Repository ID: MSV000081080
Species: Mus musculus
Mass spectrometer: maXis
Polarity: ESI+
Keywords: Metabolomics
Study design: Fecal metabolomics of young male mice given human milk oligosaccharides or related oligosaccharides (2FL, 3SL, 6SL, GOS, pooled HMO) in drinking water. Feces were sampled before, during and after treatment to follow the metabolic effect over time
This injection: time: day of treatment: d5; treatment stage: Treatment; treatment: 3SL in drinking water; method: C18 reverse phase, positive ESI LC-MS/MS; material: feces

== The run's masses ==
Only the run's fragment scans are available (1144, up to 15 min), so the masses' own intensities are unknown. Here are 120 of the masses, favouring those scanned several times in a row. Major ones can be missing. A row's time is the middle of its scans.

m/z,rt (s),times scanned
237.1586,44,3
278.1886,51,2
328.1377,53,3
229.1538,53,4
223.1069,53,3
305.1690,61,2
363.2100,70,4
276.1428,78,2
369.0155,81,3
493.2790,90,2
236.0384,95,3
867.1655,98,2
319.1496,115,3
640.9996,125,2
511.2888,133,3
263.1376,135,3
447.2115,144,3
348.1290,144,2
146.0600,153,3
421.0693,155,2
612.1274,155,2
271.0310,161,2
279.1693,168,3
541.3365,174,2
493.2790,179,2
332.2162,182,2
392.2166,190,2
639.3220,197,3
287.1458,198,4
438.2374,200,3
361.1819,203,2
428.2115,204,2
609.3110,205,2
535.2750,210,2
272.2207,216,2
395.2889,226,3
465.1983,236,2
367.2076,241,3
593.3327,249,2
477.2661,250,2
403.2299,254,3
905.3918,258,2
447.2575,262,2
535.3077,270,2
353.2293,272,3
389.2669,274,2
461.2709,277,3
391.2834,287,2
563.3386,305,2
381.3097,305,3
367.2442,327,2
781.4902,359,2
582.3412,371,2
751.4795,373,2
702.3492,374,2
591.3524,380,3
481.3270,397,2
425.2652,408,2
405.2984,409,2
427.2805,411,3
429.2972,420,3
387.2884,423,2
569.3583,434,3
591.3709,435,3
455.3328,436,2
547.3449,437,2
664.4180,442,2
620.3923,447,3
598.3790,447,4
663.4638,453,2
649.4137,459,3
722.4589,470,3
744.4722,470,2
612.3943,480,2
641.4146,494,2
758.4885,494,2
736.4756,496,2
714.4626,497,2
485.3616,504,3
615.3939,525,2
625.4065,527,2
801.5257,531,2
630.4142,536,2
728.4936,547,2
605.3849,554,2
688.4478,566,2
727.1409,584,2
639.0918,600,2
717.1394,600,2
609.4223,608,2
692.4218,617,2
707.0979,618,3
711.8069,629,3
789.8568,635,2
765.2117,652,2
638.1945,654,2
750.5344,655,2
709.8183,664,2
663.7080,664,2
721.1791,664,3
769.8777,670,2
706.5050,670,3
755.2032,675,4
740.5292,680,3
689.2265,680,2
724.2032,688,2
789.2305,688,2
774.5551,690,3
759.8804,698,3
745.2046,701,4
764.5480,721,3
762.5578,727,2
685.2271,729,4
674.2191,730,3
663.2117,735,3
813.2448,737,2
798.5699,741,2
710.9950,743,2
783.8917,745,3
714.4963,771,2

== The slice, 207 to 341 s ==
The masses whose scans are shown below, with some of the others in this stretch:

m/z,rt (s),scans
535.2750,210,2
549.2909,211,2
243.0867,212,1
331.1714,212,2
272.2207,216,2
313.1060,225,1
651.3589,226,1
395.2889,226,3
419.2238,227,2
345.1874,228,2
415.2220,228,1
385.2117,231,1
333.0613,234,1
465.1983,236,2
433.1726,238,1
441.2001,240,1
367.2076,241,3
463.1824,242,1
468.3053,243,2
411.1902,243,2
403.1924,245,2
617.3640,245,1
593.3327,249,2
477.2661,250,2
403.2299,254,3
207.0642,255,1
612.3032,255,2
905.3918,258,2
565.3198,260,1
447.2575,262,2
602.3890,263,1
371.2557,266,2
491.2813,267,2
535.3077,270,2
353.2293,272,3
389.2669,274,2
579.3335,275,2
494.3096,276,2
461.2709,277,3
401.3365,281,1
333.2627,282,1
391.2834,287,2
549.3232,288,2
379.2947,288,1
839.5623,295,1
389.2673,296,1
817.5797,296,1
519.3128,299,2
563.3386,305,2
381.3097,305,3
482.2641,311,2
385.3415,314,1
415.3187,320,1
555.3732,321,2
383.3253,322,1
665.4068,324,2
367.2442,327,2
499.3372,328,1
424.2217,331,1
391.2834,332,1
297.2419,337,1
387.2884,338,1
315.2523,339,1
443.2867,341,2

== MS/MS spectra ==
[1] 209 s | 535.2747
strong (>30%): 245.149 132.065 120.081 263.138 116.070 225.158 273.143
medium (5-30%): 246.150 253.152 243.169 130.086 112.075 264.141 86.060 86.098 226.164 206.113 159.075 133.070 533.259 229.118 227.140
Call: Likely formula C26H38N4O8 ([M+H]+, ion C26H39N4O8+). Confidence 0.91. Class: Polypeptides.
Peak formulas, by exact mass: 86.060: C4H8NO+; 112.075: C6H10NO+; 116.070: C5H10NO2+; 120.081: C8H10N+; 130.086: C6H12NO2+; 132.065: C5H10NO3+; 159.075: C6H11N2O3+; 206.113: C7H16N3O4+; 225.158: C12H21N2O2+; 229.118: C10H17N2O4+; 243.169: C12H23N2O3+; 245.149: C11H21N2O4+; 253.152: C13H21N2O3+; 263.138: C14H19N2O3+; 273.143: C12H21N2O5+

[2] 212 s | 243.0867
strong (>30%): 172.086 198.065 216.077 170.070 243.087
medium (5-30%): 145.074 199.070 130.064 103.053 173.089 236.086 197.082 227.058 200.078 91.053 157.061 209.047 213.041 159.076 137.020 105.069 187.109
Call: C12H10N4O2, [M+H]+: lumichrome or an isomer (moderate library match). Cc1cc2nc3[nH]c(=O)[nH]c(=O)c3nc2cc1C. (Organoheterocyclic compounds > Pteridines and derivatives).
Peak formulas, by exact mass: 91.053: C7H7+; 103.053: C8H7+; 130.064: C9H8N+; 170.070: C10H8N3+ (loss of C2H3NO2); 172.086: C10H10N3+ (loss of C2HNO2); 197.082: C11H9N4+ (loss of CH2O2); 198.065: C11H8N3O+ (loss of CH3NO); 216.077: C11H10N3O2+ (loss of HCN); 243.087: C12H11N4O2+ precursor

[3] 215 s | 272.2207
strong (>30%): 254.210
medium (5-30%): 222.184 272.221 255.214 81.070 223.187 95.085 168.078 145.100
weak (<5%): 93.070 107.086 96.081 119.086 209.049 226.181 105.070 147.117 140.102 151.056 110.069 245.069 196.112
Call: Likely formula C15H29NO3 ([M+H]+, ion C15H30NO3+). Confidence 0.88.
Structure candidates for C15H29NO3 [M+H]+, most likely first: COC(=O)CCCCCCCC1CCC(O)C(C)N1 0.53; not listed 0.47
Peak formulas, by exact mass: 81.070: C6H9+; 93.070: C7H9+; 95.085: C7H11+; 96.081: C6H10N+; 107.086: C8H11+; 145.100: C11H13+; 222.184: C14H24NO+; 254.210: C15H28NO2+ (loss of H2O); 272.221: C15H30NO3+ precursor

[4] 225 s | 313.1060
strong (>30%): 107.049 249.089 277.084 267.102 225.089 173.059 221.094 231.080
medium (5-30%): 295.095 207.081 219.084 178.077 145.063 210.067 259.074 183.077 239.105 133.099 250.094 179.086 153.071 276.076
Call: Likely formula C18H16O5 ([M+H]+, ion C18H17O5+). Confidence 0.88.
Peak formulas, by exact mass: 107.049: C7H7O+; 145.063: C10H9O+; 173.059: C11H9O2+; 179.086: C14H11+; 207.081: C15H11O+; 221.094: C16H13O+ (loss of C2H4O4); 225.089: C15H13O2+ (loss of C3H4O3); 231.080: C17H11O+; 239.105: C16H15O2+ (loss of C2H2O3); 249.089: C17H13O2+ (loss of CH2O2 + H2O); 259.074: C18H11O2+ (loss of 3 H2O); 267.102: C17H15O3+ (loss of CH2O2); 277.084: C18H13O3+ (loss of 2 H2O); 295.095: C18H15O4+ (loss of H2O)

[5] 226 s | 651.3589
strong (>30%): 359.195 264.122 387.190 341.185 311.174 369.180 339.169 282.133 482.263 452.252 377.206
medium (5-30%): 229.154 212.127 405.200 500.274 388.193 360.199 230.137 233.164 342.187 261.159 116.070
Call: Likely formula C32H50N4O10 ([M+H]+, ion C32H51N4O10+). Confidence 0.94. Class: Carboxylic acids and derivatives.
Structure candidates for C32H50N4O10 [M+H]+, most likely first: CC(C)CC(NC(=O)C(Cc1ccccc1)NCC(=O)C(O)C(O)C(O)CO)C(=O)NC(CC(C)C)C(=O)N1CCCC1C(=O)O (in silico) 0.18; not listed 0.82
Peak formulas, by exact mass: 116.070: C5H10NO2+; 212.127: C11H18NO3+; 229.154: C11H21N2O3+; 230.137: C11H20NO4+; 233.164: C14H21N2O+; 261.159: C15H21N2O2+; 264.122: C14H18NO4+; 282.133: C14H20NO5+; 311.174: C19H23N2O2+; 339.169: C20H23N2O3+; 341.185: C20H25N2O3+; 359.195: C20H27N2O4+; 369.180: C21H25N2O4+; 377.206: C20H29N2O5+; 387.190: C21H27N2O5+; 500.274: C27H38N3O6+

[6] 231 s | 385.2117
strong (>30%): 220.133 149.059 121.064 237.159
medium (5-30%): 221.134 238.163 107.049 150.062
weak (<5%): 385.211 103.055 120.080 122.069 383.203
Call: Composition C22H29N2O4+; not identified further. Confidence 0.99.
Peak formulas, by exact mass: 107.049: C7H7O+; 121.064: C8H9O+; 149.059: C9H9O2+; 220.133: C13H18NO2+; 237.159: C13H21N2O2+; 385.211: C22H29N2O4+ precursor

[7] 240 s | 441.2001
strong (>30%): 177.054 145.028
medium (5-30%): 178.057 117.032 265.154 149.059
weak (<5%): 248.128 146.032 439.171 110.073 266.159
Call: [M+H]+ of C24H28N2O6. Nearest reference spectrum Diferuloyl putrescine, COc1cc(C=CC(=O)NCCCCNC(=O)C=Cc2ccc(O)c(OC)c2)ccc1O; the fit is partial, so an isomer is as likely. Class: Benzenoids / Phenols.
Peak formulas, by exact mass: 117.032: C8H5O+; 145.028: C9H5O2+; 149.059: C9H9O2+; 177.054: C10H9O3+; 248.128: C14H18NO3+; 265.154: C14H21N2O3+

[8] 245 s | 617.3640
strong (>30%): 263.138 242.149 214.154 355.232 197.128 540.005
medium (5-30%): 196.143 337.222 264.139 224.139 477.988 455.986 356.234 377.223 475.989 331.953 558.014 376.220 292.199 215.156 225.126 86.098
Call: Likely formula C31H48N6O7 ([M+H]+, ion C31H49N6O7+). Confidence 0.96. Class: Polypeptides.
Peak formulas, by exact mass: 197.128: C10H17N2O2+; 214.154: C10H20N3O2+; 224.139: C11H18N3O2+; 225.126: C16H17O+; 242.149: C11H20N3O3+; 263.138: C14H19N2O3+; 355.232: C17H31N4O4+

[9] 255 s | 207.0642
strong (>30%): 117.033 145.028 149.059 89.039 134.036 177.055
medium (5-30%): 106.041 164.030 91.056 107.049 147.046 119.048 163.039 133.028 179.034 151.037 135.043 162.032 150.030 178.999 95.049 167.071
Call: Composition C11H11O4+; not identified further. Confidence 0.99.
Peak formulas, by exact mass: 89.039: C7H5+; 95.049: C6H7O+; 107.049: C7H7O+; 117.033: C8H5O+ (loss of C3H6O3); 119.048: C8H7O+ (loss of C3H4O3); 133.028: C8H5O2+ (loss of C3H6O2); 135.043: C8H7O2+ (loss of C3H4O2); 145.028: C9H5O2+ (loss of C2H6O2); 149.059: C9H9O2+ (loss of C2H2O2); 163.039: C9H7O3+ (loss of C2H4O); 177.055: C10H9O3+ (loss of CH2O); 179.034: C9H7O4+ (loss of C2H4)

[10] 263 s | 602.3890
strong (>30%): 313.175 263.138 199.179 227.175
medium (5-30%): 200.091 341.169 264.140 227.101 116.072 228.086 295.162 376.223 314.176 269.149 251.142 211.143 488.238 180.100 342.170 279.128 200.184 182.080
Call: Likely formula C32H51N5O6 ([M+H]+, ion C32H52N5O6+). Confidence 0.93. Class: Polypeptides.
Peak formulas, by exact mass: 182.080: C9H12NO3+; 199.179: C11H23N2O+; 211.143: C11H19N2O2+; 227.101: C10H15N2O4+; 227.175: C12H23N2O2+; 251.142: C18H19O+; 263.138: C14H19N2O3+; 269.149: C13H21N2O4+; 279.128: C9H19N4O6+; 313.175: C15H25N2O5+; 341.169: C16H25N2O6+; 376.223: C20H30N3O4+

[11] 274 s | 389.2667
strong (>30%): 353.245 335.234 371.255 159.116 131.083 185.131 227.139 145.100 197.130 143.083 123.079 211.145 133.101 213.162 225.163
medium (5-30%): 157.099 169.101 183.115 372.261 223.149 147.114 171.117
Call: Composition C24H37O4+; not identified further. Confidence 1.00. Class: Steroids and steroid derivatives.
Peak formulas, by exact mass: 123.079: C8H11O+; 133.101: C10H13+; 145.100: C11H13+; 159.116: C12H15+; 169.101: C13H13+; 171.117: C13H15+; 183.115: C14H15+; 185.131: C14H17+; 213.162: C16H21+; 225.163: C17H21+; 335.234: C24H31O+ (loss of 3 H2O); 353.245: C24H33O2+ (loss of 2 H2O); 371.255: C24H35O3+ (loss of H2O)

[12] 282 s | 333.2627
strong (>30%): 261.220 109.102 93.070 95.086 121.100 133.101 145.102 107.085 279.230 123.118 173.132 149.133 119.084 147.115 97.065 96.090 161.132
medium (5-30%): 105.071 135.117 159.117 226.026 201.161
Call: Likely formula C18H36O5 ([M+H]+, ion C18H37O5+). Confidence 0.93. Class: Fatty Acyls.
Peak formulas, by exact mass: 93.070: C7H9+; 95.086: C7H11+; 97.065: C6H9O+; 107.085: C8H11+; 109.102: C8H13+; 119.084: C9H11+; 121.100: C9H13+; 133.101: C10H13+; 135.117: C10H15+; 145.102: C11H13+; 147.115: C11H15+; 149.133: C11H17+; 159.117: C12H15+; 161.132: C12H17+; 173.132: C13H17+; 201.161: C15H21+; 261.220: C18H29O+; 279.230: C18H31O2+ (loss of 3 H2O)

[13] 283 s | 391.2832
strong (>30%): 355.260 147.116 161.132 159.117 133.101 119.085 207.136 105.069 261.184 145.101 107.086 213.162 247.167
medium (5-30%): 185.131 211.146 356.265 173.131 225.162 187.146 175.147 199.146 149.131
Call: Likely formula C24H38O4 ([M+H]+, ion C24H39O4+). Confidence 0.77. Class: Steroids and steroid derivatives.
Structure candidates, most likely first: CC(CCC(=O)O)C1CCC2C3CC(=O)C4CC(O)CCC4(C)C3CCC12C as [M+H]+ 0.16; 3beta,7beta-Dihydroxychol-5-en-24-oic Acid, CC(CCC(=O)O)C1CCC2C3C(O)C=C4CC(O)CCC4(C)C3CCC12C as [M+H]+ 0.06; Muricholic acid, CC(CCC(=O)O)C1CCC2C3C(O)C(O)C4CC(O)CCC4(C)C3CCC12C as [M+H-H2O]+ 0.04; 12alpha-hydroxy-3-oxo-5beta-cholan-24-oate, CC(CCC(=O)O)C1CCC2C3CCC4CC(=O)CCC4(C)C3CC(O)C12C as [M+H]+ 0.04; not listed 0.70
Peak formulas, by exact mass: 105.069: C8H9+; 107.086: C8H11+; 119.085: C9H11+; 133.101: C10H13+; 145.101: C11H13+; 147.116: C11H15+; 149.131: C11H17+; 159.117: C12H15+; 161.132: C12H17+; 173.131: C13H17+; 175.147: C13H19+; 185.131: C14H17+; 187.146: C14H19+; 199.146: C15H19+; 207.136: C13H19O2+; 211.146: C16H19+; 213.162: C16H21+; 247.167: C16H23O2+; 261.184: C17H25O2+; 355.260: C24H35O2+ (loss of 2 H2O)

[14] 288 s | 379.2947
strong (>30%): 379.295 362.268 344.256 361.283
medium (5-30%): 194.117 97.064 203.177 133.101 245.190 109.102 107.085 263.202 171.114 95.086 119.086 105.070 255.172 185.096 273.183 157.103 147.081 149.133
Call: Composition C22H39N2O3+; not identified further. Confidence 0.94.
Peak formulas, by exact mass: 95.086: C7H11+; 97.064: C6H9O+; 105.070: C8H9+; 107.085: C8H11+; 119.086: C9H11+; 133.101: C10H13+; 147.081: C10H11O+; 149.133: C11H17+; 185.096: C13H13O+; 194.117: C11H16NO2+; 245.190: C17H25O+; 255.172: C13H23N2O3+; 344.256: C22H34NO2+ (loss of H2O + NH3); 361.283: C22H37N2O2+ (loss of H2O); 362.268: C22H36NO3+ (loss of NH3); 379.295: C22H39N2O3+ precursor

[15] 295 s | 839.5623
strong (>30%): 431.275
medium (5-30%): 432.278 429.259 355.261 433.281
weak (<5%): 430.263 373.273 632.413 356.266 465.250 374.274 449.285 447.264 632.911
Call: Composition C48H80NaO10+; not identified further. Confidence 1.00. Class: Steroids and steroid derivatives.

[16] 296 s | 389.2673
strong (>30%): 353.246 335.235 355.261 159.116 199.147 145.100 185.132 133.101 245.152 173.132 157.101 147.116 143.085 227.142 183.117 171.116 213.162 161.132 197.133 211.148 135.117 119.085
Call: Composition C24H37O4+; not identified further. Confidence 1.00. Class: Steroids and steroid derivatives.
Peak formulas, by exact mass: 119.085: C9H11+; 133.101: C10H13+; 135.117: C10H15+; 143.085: C11H11+; 145.100: C11H13+; 147.116: C11H15+; 157.101: C12H13+; 159.116: C12H15+; 161.132: C12H17+; 171.116: C13H15+; 173.132: C13H17+; 183.117: C14H15+; 185.132: C14H17+; 197.133: C15H17+; 199.147: C15H19+; 211.148: C16H19+; 213.162: C16H21+; 227.142: C16H19O+; 245.152: C16H21O2+; 335.235: C24H31O+ (loss of 3 H2O); 353.246: C24H33O2+ (loss of 2 H2O)

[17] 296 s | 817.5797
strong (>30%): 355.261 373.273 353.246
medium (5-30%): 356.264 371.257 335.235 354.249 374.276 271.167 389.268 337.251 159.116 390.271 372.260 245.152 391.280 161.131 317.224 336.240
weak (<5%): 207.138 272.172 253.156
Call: Composition C48H81O10+; not identified further. Confidence 1.00.
Peak formulas, by exact mass: 159.116: C12H15+; 161.131: C12H17+; 207.138: C13H19O2+; 245.152: C16H21O2+; 253.156: C18H21O+; 271.167: C18H23O2+; 317.224: C24H29+; 335.235: C24H31O+; 337.251: C24H33O+; 353.246: C24H33O2+; 355.261: C24H35O2+; 371.257: C24H35O3+; 373.273: C24H37O3+; 389.268: C24H37O4+; 391.280: C24H39O4+

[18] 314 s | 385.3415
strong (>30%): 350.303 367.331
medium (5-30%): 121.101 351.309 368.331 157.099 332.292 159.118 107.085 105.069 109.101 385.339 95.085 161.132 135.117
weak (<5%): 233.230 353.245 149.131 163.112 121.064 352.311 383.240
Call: Best ion formula, uncertain: C22H45N2O3+. Confidence 0.69.
Peak formulas, by exact mass: 95.085: C7H11+; 105.069: C8H9+; 107.085: C8H11+; 109.101: C8H13+; 121.064: C8H9O+; 121.101: C9H13+; 135.117: C10H15+; 149.131: C11H17+; 159.118: C12H15+; 161.132: C12H17+; 163.112: C11H15O+; 332.292: C22H38NO+ (loss of 2 H2O + NH3); 350.303: C22H40NO2+ (loss of H2O + NH3); 367.331: C22H43N2O2+ (loss of H2O); 385.339: C22H45N2O3+ precursor

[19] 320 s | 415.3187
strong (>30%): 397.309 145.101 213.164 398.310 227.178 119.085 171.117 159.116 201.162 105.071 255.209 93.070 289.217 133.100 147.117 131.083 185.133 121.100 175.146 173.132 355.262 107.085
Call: Composition C27H43O3+; not identified further. Confidence 1.00. Class: Steroids and steroid derivatives.
Peak formulas, by exact mass: 93.070: C7H9+; 105.071: C8H9+; 107.085: C8H11+; 119.085: C9H11+; 121.100: C9H13+; 133.100: C10H13+; 145.101: C11H13+; 147.117: C11H15+; 159.116: C12H15+; 171.117: C13H15+; 173.132: C13H17+; 185.133: C14H17+; 201.162: C15H21+; 213.164: C16H21+; 227.178: C17H23+; 255.209: C19H27+; 289.217: C19H29O2+; 355.262: C24H35O2+ (loss of C3H8O); 397.309: C27H41O2+ (loss of H2O)

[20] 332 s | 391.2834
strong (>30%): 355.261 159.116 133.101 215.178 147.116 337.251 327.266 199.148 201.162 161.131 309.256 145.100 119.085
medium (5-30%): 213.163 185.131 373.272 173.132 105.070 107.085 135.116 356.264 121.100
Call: Likely formula C24H38O4 ([M+H]+, ion C24H39O4+). Confidence 0.78. Class: Steroids and steroid derivatives.
Structure candidates for C24H38O4 [M+H]+, most likely first: CC(CCC(=O)O)C1CCC2C3CC(=O)C4CC(O)CCC4(C)C3CCC12C 0.09; 3beta,7beta-Dihydroxychol-5-en-24-oic Acid, CC(CCC(=O)O)C1CCC2C3C(O)C=C4CC(O)CCC4(C)C3CCC12C 0.05; not listed 0.86
Peak formulas, by exact mass: 105.070: C8H9+; 107.085: C8H11+; 119.085: C9H11+; 121.100: C9H13+; 133.101: C10H13+; 135.116: C10H15+; 145.100: C11H13+; 147.116: C11H15+; 159.116: C12H15+; 161.131: C12H17+; 173.132: C13H17+; 185.131: C14H17+; 199.148: C15H19+; 201.162: C15H21+; 213.163: C16H21+; 215.178: C16H23+; 309.256: C23H33+; 327.266: C23H35O+ (loss of CH2O2 + H2O); 337.251: C24H33O+ (loss of 3 H2O); 355.261: C24H35O2+ (loss of 2 H2O); 373.272: C24H37O3+ (loss of H2O)

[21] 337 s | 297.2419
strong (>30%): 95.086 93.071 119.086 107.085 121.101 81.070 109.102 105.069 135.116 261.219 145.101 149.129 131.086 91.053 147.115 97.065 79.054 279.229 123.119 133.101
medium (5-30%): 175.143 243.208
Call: Composition C18H33O3+; not identified further. Confidence 0.99.
Peak formulas, by exact mass: 79.054: C6H7+; 81.070: C6H9+; 91.053: C7H7+; 93.071: C7H9+; 95.086: C7H11+; 97.065: C6H9O+; 105.069: C8H9+; 107.085: C8H11+; 109.102: C8H13+; 119.086: C9H11+; 121.101: C9H13+; 131.086: C10H11+; 133.101: C10H13+; 135.116: C10H15+; 145.101: C11H13+; 147.115: C11H15+; 243.208: C18H27+ (loss of 3 H2O); 261.219: C18H29O+ (loss of 2 H2O); 279.229: C18H31O2+ (loss of H2O)

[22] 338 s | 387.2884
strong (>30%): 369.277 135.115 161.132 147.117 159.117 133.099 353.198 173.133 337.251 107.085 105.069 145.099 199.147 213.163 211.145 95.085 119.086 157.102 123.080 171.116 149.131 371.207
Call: Composition C25H39O3+; not identified further. Confidence 0.98. Class: Steroids and steroid derivatives.
Peak formulas, by exact mass: 95.085: C7H11+; 105.069: C8H9+; 107.085: C8H11+; 119.086: C9H11+; 123.080: C8H11O+; 133.099: C10H13+; 135.115: C10H15+; 145.099: C11H13+; 147.117: C11H15+; 149.131: C11H17+; 157.102: C12H13+; 159.117: C12H15+; 161.132: C12H17+; 171.116: C13H15+; 173.133: C13H17+; 199.147: C15H19+; 213.163: C16H21+; 337.251: C24H33O+; 369.277: C25H37O2+ (loss of H2O)

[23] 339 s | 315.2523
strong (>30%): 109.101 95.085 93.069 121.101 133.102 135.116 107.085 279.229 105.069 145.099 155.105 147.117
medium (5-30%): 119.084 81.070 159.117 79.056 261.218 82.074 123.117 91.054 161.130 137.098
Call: Likely formula C18H34O4 ([M+H]+, ion C18H35O4+). Confidence 0.83.
Structure candidates for C18H34O4 [M+H]+, most likely first: 18-hydroxy-(9,10)-epoxy-octadecanoate, O=C(O)CCCCCCCC1OC1CCCCCCCCO 0.11; not listed 0.89
Peak formulas, by exact mass: 81.070: C6H9+; 91.054: C7H7+; 93.069: C7H9+; 95.085: C7H11+; 105.069: C8H9+; 107.085: C8H11+; 109.101: C8H13+; 119.084: C9H11+; 121.101: C9H13+; 123.117: C9H15+; 133.102: C10H13+; 135.116: C10H15+; 145.099: C11H13+; 147.117: C11H15+; 155.105: C9H15O2+; 159.117: C12H15+; 279.229: C18H31O2+ (loss of 2 H2O)

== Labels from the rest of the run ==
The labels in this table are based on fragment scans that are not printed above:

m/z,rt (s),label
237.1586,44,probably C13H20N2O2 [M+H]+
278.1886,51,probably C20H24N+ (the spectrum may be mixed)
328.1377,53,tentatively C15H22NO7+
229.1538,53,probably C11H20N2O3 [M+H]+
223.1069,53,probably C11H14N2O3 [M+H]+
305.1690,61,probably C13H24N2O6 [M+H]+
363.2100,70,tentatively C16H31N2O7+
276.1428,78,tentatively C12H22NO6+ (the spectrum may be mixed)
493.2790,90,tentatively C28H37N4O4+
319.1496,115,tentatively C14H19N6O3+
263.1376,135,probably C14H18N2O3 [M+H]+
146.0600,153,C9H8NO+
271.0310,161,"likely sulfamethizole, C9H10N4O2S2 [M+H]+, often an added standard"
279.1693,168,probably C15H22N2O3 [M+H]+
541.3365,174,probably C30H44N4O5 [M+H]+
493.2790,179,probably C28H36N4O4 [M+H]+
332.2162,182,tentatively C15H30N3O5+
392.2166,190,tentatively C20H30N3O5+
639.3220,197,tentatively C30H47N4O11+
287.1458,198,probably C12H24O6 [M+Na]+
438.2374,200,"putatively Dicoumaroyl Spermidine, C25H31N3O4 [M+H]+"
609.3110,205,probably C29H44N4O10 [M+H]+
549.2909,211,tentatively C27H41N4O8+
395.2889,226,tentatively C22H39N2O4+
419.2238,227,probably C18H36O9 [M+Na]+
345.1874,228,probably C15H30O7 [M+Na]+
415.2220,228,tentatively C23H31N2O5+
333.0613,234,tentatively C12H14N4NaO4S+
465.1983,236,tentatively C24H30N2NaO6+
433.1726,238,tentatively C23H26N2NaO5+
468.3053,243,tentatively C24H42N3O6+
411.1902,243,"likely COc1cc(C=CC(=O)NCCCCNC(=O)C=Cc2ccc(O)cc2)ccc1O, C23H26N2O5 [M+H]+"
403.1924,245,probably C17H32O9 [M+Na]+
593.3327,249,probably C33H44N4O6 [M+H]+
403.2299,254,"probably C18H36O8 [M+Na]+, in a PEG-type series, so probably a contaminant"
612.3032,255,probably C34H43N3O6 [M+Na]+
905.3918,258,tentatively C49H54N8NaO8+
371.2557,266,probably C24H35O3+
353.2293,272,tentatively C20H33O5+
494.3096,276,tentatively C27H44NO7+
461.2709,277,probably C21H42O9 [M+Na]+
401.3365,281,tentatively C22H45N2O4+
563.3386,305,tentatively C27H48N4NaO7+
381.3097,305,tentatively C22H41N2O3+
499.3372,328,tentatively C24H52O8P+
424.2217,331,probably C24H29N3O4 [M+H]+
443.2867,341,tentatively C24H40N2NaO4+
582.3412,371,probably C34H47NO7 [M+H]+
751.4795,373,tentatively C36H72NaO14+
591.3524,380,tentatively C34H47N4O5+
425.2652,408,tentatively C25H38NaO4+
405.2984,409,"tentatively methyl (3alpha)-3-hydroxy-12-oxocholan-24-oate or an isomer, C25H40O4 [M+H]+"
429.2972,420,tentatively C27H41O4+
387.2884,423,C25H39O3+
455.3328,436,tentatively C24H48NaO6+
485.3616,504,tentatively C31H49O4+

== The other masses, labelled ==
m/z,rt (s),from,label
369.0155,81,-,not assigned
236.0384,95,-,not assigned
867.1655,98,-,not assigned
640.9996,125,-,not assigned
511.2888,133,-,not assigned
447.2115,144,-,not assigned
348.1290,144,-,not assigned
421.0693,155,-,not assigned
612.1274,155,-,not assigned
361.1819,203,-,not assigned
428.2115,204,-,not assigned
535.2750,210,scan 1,probably C26H38N4O8 [M+H]+
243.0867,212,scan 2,"tentatively lumichrome or an isomer, C12H10N4O2 [M+H]+"
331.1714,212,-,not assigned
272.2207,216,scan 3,probably C15H29NO3 [M+H]+
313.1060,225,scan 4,probably C18H16O5 [M+H]+
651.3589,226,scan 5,probably C32H50N4O10 [M+H]+
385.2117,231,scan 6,C22H29N2O4+
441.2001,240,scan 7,"tentatively Diferuloyl putrescine or an isomer, C24H28N2O6 [M+H]+"
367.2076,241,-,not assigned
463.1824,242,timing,probably [M+Na]+ of the molecule that gives 441.2001 (tentatively Diferuloyl putrescine or an isomer)
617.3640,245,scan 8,probably C31H48N6O7 [M+H]+
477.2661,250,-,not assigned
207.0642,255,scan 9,C11H11O4+
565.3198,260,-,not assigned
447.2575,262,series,"likely an ethoxylated polymer, in a series 44.026 Da apart in neutral mass"
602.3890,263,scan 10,probably C32H51N5O6 [M+H]+
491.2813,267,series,"likely an ethoxylated polymer, in a series 44.026 Da apart in neutral mass"
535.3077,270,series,"likely an ethoxylated polymer, in a series 44.026 Da apart in neutral mass"
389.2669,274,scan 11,C24H37O4+
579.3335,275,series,"likely an ethoxylated polymer, in a series 44.026 Da apart in neutral mass"
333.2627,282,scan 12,probably C18H36O5 [M+H]+
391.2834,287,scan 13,probably C24H38O4 [M+H]+
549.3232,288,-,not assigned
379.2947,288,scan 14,C22H39N2O3+
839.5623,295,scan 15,C48H80NaO10+
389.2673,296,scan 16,C24H37O4+
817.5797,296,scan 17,C48H81O10+
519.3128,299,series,"likely an ethoxylated polymer, in a series 44.026 Da apart in neutral mass"
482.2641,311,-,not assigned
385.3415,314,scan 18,tentatively C22H45N2O3+
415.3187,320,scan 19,C27H43O3+
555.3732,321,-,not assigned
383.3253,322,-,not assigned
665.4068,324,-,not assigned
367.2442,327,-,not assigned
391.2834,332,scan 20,probably C24H38O4 [M+H]+
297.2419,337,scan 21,C18H33O3+
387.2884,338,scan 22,C25H39O3+
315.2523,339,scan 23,probably C18H34O4 [M+H]+
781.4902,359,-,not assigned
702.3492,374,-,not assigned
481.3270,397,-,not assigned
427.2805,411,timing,probably [M+Na]+ of the molecule that gives 405.2984 (C25H40O4)
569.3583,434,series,"likely an ethoxylated polymer, in a series 44.026 Da apart in neutral mass"
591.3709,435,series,"likely an ethoxylated polymer, in a series 44.026 Da apart in neutral mass"
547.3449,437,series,"likely an ethoxylated polymer, in a series 44.026 Da apart in neutral mass"
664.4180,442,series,"likely an ethoxylated polymer, in a series 44.026 Da apart in neutral mass"
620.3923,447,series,"likely an ethoxylated polymer, in a series 44.026 Da apart in neutral mass"
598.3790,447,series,"likely an ethoxylated polymer, in a series 44.026 Da apart in neutral mass"
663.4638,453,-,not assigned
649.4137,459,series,"likely an ethoxylated polymer, in a series 44.026 Da apart in neutral mass"
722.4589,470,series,"likely an ethoxylated polymer, in a series 44.026 Da apart in neutral mass"
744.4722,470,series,"likely an ethoxylated polymer, in a series 44.026 Da apart in neutral mass"
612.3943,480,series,"likely an ethoxylated polymer, in a series 44.026 Da apart in neutral mass"
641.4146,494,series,"likely an ethoxylated polymer, in a series 44.026 Da apart in neutral mass"
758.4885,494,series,"likely an ethoxylated polymer, in a series 44.026 Da apart in neutral mass"
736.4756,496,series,"likely an ethoxylated polymer, in a series 44.026 Da apart in neutral mass"
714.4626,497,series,"likely an ethoxylated polymer, in a series 44.026 Da apart in neutral mass"
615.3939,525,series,"likely an ethoxylated polymer, in a series 44.026 Da apart in neutral mass"
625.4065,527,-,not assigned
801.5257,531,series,"likely an ethoxylated polymer, in a series 44.026 Da apart in neutral mass"
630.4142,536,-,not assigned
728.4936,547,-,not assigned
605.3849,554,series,"likely an ethoxylated polymer, in a series 44.026 Da apart in neutral mass"
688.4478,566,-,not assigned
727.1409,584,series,"likely an ethoxylated polymer, in a series 44.026 Da apart in neutral mass"
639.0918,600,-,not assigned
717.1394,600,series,"likely an ethoxylated polymer, in a series 44.026 Da apart in neutral mass"
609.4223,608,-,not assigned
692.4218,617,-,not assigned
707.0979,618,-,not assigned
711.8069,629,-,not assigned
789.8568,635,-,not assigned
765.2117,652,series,"likely an ethoxylated polymer, in a series 44.026 Da apart in neutral mass"
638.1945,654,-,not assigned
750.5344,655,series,"likely an ethoxylated polymer, in a series 44.026 Da apart in neutral mass"
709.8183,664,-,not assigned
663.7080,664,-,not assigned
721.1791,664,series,"likely an ethoxylated polymer, in a series 44.026 Da apart in neutral mass"
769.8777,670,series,"likely an ethoxylated polymer, in a series 44.026 Da apart in neutral mass"
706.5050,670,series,"likely an ethoxylated polymer, in a series 44.026 Da apart in neutral mass"
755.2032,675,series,"likely an ethoxylated polymer, in a series 44.026 Da apart in neutral mass"
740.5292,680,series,"likely an ethoxylated polymer, in a series 44.026 Da apart in neutral mass"
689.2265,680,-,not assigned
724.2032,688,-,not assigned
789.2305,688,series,"likely an ethoxylated polymer, in a series 44.026 Da apart in neutral mass"
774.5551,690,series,"likely an ethoxylated polymer, in a series 44.026 Da apart in neutral mass"
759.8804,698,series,"likely an ethoxylated polymer, in a series 44.026 Da apart in neutral mass"
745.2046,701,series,"likely an ethoxylated polymer, in a series 44.026 Da apart in neutral mass"
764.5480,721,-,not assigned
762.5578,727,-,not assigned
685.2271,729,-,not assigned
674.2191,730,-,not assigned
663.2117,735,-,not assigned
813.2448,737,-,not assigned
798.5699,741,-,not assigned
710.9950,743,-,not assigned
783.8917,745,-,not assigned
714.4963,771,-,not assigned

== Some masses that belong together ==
- At 240 s, 2 masses probably come from one molecule, tentatively Diferuloyl putrescine or an isomer (C24H28N2O6): 441.2001 [M+H]+ and 463.1824 [M+Na]+.
- At 409 s, 2 masses probably come from one molecule, tentatively methyl (3alpha)-3-hydroxy-12-oxocholan-24-oate or an isomer (C25H40O4): 405.2984 [M+H]+ and 427.2805 [M+Na]+.